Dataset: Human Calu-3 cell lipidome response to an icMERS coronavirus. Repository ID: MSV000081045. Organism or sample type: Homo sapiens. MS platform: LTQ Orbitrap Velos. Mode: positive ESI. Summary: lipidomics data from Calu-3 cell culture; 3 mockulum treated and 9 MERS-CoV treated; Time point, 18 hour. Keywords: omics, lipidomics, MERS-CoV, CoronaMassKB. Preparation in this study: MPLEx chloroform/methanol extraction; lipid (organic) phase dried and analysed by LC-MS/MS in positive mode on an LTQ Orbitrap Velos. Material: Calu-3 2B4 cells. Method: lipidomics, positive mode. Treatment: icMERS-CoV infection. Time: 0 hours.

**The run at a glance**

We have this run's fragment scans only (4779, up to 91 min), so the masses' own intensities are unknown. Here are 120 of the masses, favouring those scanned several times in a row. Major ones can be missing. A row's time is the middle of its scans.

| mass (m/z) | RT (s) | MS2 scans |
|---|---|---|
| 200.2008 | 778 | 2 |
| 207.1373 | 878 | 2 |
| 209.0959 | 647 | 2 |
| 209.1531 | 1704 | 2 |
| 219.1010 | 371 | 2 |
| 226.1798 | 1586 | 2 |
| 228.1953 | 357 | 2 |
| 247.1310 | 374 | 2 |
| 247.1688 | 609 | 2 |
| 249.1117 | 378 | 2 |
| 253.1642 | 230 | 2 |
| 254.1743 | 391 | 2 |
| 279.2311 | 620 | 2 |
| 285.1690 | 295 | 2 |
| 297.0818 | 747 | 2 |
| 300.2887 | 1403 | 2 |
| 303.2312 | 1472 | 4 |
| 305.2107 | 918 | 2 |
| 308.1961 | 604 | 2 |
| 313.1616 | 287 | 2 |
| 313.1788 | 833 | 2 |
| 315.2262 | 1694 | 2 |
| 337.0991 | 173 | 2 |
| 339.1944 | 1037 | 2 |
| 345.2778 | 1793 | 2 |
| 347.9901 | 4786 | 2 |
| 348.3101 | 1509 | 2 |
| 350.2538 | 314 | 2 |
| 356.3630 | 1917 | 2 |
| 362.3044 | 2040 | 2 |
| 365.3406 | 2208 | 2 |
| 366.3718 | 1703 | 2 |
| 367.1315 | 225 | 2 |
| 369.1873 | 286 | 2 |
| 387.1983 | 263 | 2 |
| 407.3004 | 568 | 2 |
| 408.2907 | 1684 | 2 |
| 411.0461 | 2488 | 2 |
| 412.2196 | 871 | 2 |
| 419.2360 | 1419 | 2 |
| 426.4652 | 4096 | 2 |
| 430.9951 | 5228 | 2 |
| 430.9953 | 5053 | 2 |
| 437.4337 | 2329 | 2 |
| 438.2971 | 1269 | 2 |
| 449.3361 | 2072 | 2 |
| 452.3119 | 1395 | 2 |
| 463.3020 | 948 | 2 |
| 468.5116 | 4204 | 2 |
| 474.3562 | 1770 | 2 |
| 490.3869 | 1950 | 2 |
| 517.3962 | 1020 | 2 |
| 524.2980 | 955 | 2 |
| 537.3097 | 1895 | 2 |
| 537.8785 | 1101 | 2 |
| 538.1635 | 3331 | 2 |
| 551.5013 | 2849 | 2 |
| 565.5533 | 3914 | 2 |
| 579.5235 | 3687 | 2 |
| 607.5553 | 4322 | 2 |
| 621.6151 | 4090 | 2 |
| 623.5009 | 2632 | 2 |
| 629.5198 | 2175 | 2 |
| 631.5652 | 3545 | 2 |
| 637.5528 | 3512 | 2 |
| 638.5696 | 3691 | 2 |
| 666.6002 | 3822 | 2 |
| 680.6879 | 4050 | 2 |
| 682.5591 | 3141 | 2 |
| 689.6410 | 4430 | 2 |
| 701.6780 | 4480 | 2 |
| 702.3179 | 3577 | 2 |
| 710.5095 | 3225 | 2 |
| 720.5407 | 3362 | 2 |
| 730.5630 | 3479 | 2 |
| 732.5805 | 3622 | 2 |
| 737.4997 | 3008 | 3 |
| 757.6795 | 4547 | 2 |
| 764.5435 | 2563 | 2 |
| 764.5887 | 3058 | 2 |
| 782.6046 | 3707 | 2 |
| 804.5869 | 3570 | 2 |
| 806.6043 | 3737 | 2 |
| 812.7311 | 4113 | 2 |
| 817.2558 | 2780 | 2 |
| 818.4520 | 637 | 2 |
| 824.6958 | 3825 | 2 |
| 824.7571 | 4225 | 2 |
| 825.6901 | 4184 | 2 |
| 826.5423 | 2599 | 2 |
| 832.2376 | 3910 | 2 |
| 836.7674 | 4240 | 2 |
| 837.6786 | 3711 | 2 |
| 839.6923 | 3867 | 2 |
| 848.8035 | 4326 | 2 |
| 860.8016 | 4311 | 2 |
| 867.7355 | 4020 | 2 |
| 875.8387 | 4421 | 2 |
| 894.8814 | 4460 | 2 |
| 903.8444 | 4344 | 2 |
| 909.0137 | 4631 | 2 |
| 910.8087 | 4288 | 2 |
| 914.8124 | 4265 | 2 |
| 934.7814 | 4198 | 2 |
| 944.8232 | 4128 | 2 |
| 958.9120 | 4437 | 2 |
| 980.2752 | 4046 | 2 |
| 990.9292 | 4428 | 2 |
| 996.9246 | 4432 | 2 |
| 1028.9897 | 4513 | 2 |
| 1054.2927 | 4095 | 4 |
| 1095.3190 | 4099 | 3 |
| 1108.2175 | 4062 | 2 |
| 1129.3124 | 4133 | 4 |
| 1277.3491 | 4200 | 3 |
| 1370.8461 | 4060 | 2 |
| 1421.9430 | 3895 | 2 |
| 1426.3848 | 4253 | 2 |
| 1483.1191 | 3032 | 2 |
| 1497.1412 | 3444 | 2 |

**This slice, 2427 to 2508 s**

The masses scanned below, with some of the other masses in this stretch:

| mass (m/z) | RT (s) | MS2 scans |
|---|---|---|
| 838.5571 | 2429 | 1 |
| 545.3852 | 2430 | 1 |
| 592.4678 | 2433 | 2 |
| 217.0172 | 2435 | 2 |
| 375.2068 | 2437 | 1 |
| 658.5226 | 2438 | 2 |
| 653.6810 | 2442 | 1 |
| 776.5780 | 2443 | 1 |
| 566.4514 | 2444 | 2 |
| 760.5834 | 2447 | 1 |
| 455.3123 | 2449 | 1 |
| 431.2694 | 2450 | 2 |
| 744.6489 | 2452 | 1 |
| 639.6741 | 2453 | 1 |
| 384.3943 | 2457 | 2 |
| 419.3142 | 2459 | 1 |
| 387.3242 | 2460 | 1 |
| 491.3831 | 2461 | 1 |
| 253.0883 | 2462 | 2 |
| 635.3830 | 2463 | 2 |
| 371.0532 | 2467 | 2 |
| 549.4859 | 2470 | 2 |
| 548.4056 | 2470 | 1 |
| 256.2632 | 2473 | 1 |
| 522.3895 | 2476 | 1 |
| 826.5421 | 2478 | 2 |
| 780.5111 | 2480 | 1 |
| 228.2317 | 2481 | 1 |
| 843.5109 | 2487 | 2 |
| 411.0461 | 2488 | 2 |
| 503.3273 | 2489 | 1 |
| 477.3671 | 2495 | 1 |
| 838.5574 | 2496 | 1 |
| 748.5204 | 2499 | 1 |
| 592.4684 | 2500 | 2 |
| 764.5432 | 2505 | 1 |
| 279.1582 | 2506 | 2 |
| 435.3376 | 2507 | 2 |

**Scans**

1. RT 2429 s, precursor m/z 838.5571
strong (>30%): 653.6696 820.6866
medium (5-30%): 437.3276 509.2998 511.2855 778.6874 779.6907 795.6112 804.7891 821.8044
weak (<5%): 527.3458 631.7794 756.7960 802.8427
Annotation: Best ion formula, uncertain: C46H81NO10P+. Much of the strong signal is not assigned to this ion.

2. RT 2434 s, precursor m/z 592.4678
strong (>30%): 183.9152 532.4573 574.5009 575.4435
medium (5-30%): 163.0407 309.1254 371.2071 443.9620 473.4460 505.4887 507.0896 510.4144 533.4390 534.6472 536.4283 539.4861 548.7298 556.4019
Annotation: Ion formula C32H67NO6P+; adduct and structure open. This scan alone may not settle the call.

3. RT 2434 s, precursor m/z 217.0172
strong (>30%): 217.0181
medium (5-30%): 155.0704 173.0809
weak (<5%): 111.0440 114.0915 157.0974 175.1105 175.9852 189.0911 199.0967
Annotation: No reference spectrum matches. No confident formula. Fragments with one fitting formula: 111.0440 C6H7O2+.

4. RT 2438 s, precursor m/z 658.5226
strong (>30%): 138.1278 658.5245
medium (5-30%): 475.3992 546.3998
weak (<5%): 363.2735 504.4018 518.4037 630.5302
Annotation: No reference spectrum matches. Candidate ion formulas, none certain: C37H72NO8+ 0.81. The first would be C37H71NO8 as [M+H]+. Assuming C37H72NO8+: assigned product ions: 630.5302 C36H72NO7+, 546.3998 C29H56NO8+, 518.4037 C28H56NO7+, 475.3992 C27H55O6+, 363.2735 C19H39O6+, 138.1278 C9H16N+. Neutral losses: CO to 630.5302.

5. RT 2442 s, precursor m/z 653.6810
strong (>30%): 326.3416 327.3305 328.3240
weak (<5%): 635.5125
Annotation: Best ion formula, uncertain: C42H87N2O2+. The selected precursor is its M+2 isotope peak.

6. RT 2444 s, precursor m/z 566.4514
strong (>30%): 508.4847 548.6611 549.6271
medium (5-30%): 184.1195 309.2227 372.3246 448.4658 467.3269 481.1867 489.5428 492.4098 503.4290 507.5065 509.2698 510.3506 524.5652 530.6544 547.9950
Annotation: Ion formula C30H65NO6P+; adduct and structure open. This scan alone may not settle the call. Much of the strong signal is not assigned to this ion.

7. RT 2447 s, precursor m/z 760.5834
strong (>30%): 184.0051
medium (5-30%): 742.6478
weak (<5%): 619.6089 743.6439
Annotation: Ion formula C42H83NO8P+; adduct and structure open. This scan alone may not settle the call. Much of the strong signal is not assigned to this ion.

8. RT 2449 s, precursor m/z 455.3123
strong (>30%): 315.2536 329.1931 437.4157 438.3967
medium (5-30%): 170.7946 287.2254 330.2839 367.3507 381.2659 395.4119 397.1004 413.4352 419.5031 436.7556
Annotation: Best ion formula, uncertain: C27H44NaO4+. This scan alone may not settle the call.

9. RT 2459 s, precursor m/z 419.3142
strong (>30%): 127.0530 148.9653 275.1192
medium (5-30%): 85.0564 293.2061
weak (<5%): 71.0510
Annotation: Best ion formula, uncertain: C26H43O4+. Much of the strong signal is not assigned to this ion.

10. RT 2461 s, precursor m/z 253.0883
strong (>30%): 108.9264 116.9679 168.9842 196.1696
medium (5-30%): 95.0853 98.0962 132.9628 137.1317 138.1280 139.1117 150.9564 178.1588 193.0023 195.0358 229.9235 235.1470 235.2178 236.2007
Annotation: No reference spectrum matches. No confident formula. Fragments with one fitting formula: 139.1117 C9H15O+, 95.0853 C7H11+.

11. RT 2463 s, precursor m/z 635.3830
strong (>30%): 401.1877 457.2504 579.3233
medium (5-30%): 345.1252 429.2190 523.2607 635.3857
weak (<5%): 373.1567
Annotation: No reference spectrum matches. Candidate ion formulas, none certain: C39H56O5P+ 0.38. Neutral losses: C4H8 to 579.3233.

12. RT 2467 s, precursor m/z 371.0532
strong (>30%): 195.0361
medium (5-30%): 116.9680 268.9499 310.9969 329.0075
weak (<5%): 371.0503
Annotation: Reads as metal adduct ion. (p = 0.78)

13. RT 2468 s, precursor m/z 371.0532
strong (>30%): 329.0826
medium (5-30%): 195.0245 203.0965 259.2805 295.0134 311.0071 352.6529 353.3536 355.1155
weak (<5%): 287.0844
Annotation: Reads as metal adduct ion. This scan alone may not settle the call. (p = 0.76)

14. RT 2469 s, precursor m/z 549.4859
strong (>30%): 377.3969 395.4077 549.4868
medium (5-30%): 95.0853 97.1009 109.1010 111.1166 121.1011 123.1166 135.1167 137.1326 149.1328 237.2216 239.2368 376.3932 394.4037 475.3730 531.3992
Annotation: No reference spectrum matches. No confident formula. Fragments with one fitting formula: 149.1328 C11H17+, 137.1326 C10H17+, 135.1167 C10H15+, 123.1166 C9H15+, 121.1011 C9H13+, 111.1166 C8H15+, 109.1010 C8H13+, 97.1009 C7H13+, 95.0853 C7H11+.

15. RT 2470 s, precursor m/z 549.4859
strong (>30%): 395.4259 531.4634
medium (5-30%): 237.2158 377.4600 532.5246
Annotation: Ion formula C35H65O4+; adduct and structure open. This scan alone may not settle the call. Much of the strong signal is not assigned to this ion.

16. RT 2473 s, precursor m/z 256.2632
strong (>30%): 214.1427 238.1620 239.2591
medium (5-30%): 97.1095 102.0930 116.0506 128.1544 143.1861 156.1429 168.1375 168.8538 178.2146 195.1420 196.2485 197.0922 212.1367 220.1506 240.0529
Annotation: Best ion formula, uncertain: C16H34NO+. This scan alone may not settle the call. Much of the strong signal is not assigned to this ion.

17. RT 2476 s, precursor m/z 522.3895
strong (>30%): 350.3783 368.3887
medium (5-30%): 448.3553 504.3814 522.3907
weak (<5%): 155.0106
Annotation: Tentatively the lipid LPE O-22:1 (C27H56NO6P, [M+H]+). (p = 0.91).
Peak assignments: 522.3907 = C27H57NO6P+ (precursor); 504.3814 = C27H55NO5P+ loss of H2O; 448.3553 = C24H51NO4P+ loss of C3H6O2; 368.3887 = C24H50NO+ loss of C3H7O5P; 350.3783 = C24H48N+ loss of C3H9O6P; 155.0106 = C3H8O5P+

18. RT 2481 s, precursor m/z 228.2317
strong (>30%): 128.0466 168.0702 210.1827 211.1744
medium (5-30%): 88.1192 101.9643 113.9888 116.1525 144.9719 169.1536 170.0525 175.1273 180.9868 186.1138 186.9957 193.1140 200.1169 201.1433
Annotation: Best ion formula, uncertain: C14H30NO+. This scan alone may not settle the call. Much of the strong signal is not assigned to this ion.

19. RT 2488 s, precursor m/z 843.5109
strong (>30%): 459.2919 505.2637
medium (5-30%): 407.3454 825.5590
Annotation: Best ion formula, uncertain: C46H77NaO10P+. This scan alone may not settle the call. Much of the strong signal is not assigned to this ion.

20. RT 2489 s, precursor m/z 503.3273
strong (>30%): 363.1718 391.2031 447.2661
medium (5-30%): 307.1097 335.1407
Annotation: [M+H]+ of C30H47O4P; best candidate, uncertain: bis(2,4-ditert-butylphenyl) ethyl phosphate, CCOP(=O)(Oc1ccc(C(C)(C)C)cc1C(C)(C)C)Oc1ccc(C(C)(C)C)cc1C(C)(C)C. (p = 0.65). Class: Organic phosphoric acids and derivatives.
Peak assignments: 447.2661 = C26H40O4P+ loss of C4H8; 391.2031 = C22H32O4P+ loss of C8H16; 363.1718 = C20H28O4P+ loss of C10H20; 335.1407 = C18H24O4P+ loss of C12H24; 307.1097 = C16H20O4P+ loss of C14H28
Structure candidates for C30H47O4P [M+H]+, most likely first: bis(2,4-ditert-butylphenyl) ethyl phosphate, CCOP(=O)(Oc1ccc(C(C)(C)C)cc1C(C)(C)C)Oc1ccc(C(C)(C)C)cc1C(C)(C)C (65%); something else (35%)

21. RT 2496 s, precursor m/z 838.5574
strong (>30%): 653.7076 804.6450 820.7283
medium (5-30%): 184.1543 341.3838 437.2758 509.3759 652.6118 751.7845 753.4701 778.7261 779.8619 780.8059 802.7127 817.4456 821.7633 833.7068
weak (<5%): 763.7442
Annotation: Best ion formula, uncertain: C46H81NO10P+. Much of the strong signal is not assigned to this ion.

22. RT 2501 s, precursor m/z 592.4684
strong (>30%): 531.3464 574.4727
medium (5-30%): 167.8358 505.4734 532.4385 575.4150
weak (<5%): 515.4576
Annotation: Ion formula C32H67NO6P+; adduct and structure open. This scan alone may not settle the call. Much of the strong signal is not assigned to this ion.

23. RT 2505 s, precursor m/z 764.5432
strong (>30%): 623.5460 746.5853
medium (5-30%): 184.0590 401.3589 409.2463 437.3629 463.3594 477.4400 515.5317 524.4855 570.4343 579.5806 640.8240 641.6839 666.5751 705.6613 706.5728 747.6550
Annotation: Tentatively the lipid PS 34:0 (C40H78NO10P, [M+H]+). This scan alone may not settle the call. (p = 0.69).
Peak assignments: 570.4343 = C32H60NO7+ loss of C8H19O3P; 437.3629 = C27H49O4+; 409.2463 = C22H35NO6+•

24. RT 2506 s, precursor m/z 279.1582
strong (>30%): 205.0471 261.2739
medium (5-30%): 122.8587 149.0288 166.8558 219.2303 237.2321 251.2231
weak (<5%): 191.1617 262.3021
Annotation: Ion formula C16H23O4+; adduct and structure open. This scan alone may not settle the call. Much of the strong signal is not assigned to this ion.

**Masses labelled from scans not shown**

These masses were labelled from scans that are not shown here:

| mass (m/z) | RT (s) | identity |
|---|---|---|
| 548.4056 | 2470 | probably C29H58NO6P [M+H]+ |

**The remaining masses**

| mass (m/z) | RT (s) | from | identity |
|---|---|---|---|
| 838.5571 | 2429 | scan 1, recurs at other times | tentatively C46H81NO10P+ (the spectrum may be mixed) (perhaps background, or a peak's tail) |
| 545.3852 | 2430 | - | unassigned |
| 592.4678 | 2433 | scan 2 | probably C32H67NO6P+ |
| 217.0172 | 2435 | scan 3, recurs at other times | unassigned (perhaps background, or a peak's tail) |
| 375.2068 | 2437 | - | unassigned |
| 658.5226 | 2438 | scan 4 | unassigned |
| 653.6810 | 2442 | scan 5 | perhaps an isotope peak of C42H87N2O2+ |
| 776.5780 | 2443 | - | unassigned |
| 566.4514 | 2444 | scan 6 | probably C30H65NO6P+ (the spectrum may be mixed) |
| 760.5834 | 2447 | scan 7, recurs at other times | probably C42H83NO8P+ (the spectrum may be mixed) (perhaps background, or a peak's tail) |
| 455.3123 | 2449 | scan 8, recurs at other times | tentatively C27H44NaO4+ (perhaps background, or a peak's tail) |
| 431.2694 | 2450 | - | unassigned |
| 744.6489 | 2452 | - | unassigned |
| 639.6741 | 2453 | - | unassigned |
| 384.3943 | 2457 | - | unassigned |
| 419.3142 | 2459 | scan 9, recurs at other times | tentatively C26H43O4+ (the spectrum may be mixed) (perhaps background, or a peak's tail) |
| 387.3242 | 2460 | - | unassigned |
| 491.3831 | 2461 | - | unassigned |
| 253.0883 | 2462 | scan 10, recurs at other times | unassigned (perhaps background, or a peak's tail) |
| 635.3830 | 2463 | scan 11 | unassigned |
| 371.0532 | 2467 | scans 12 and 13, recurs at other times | probably a metal adduct ion (perhaps background, or a peak's tail) |
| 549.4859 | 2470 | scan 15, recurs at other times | probably C35H65O4+ (the spectrum may be mixed) (perhaps background, or a peak's tail) |
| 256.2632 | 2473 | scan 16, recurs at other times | tentatively C16H34NO+ (the spectrum may be mixed) (perhaps background, or a peak's tail) |
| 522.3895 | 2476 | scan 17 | tentatively LPE O-22:1, C27H56NO6P [M+H]+ |
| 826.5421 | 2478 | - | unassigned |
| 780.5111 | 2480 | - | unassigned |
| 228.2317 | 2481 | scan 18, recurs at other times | tentatively C14H30NO+ (the spectrum may be mixed) (perhaps background, or a peak's tail) |
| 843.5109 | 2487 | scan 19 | tentatively C46H77NaO10P+ (the spectrum may be mixed) |
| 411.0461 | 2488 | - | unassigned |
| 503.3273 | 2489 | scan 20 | tentatively bis(2,4-ditert-butylphenyl) ethyl phosphate, C30H47O4P [M+H]+, usually a lab contaminant |
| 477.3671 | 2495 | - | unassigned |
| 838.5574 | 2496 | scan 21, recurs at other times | tentatively C46H81NO10P+ (the spectrum may be mixed) (perhaps background, or a peak's tail) |
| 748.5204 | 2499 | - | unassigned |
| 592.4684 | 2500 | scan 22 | probably C32H67NO6P+ (the spectrum may be mixed) |
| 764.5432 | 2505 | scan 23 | tentatively PS 34:0, C40H78NO10P [M+H]+ |
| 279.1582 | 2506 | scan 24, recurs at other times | probably C16H23O4+ (the spectrum may be mixed) (perhaps background, or a peak's tail) |
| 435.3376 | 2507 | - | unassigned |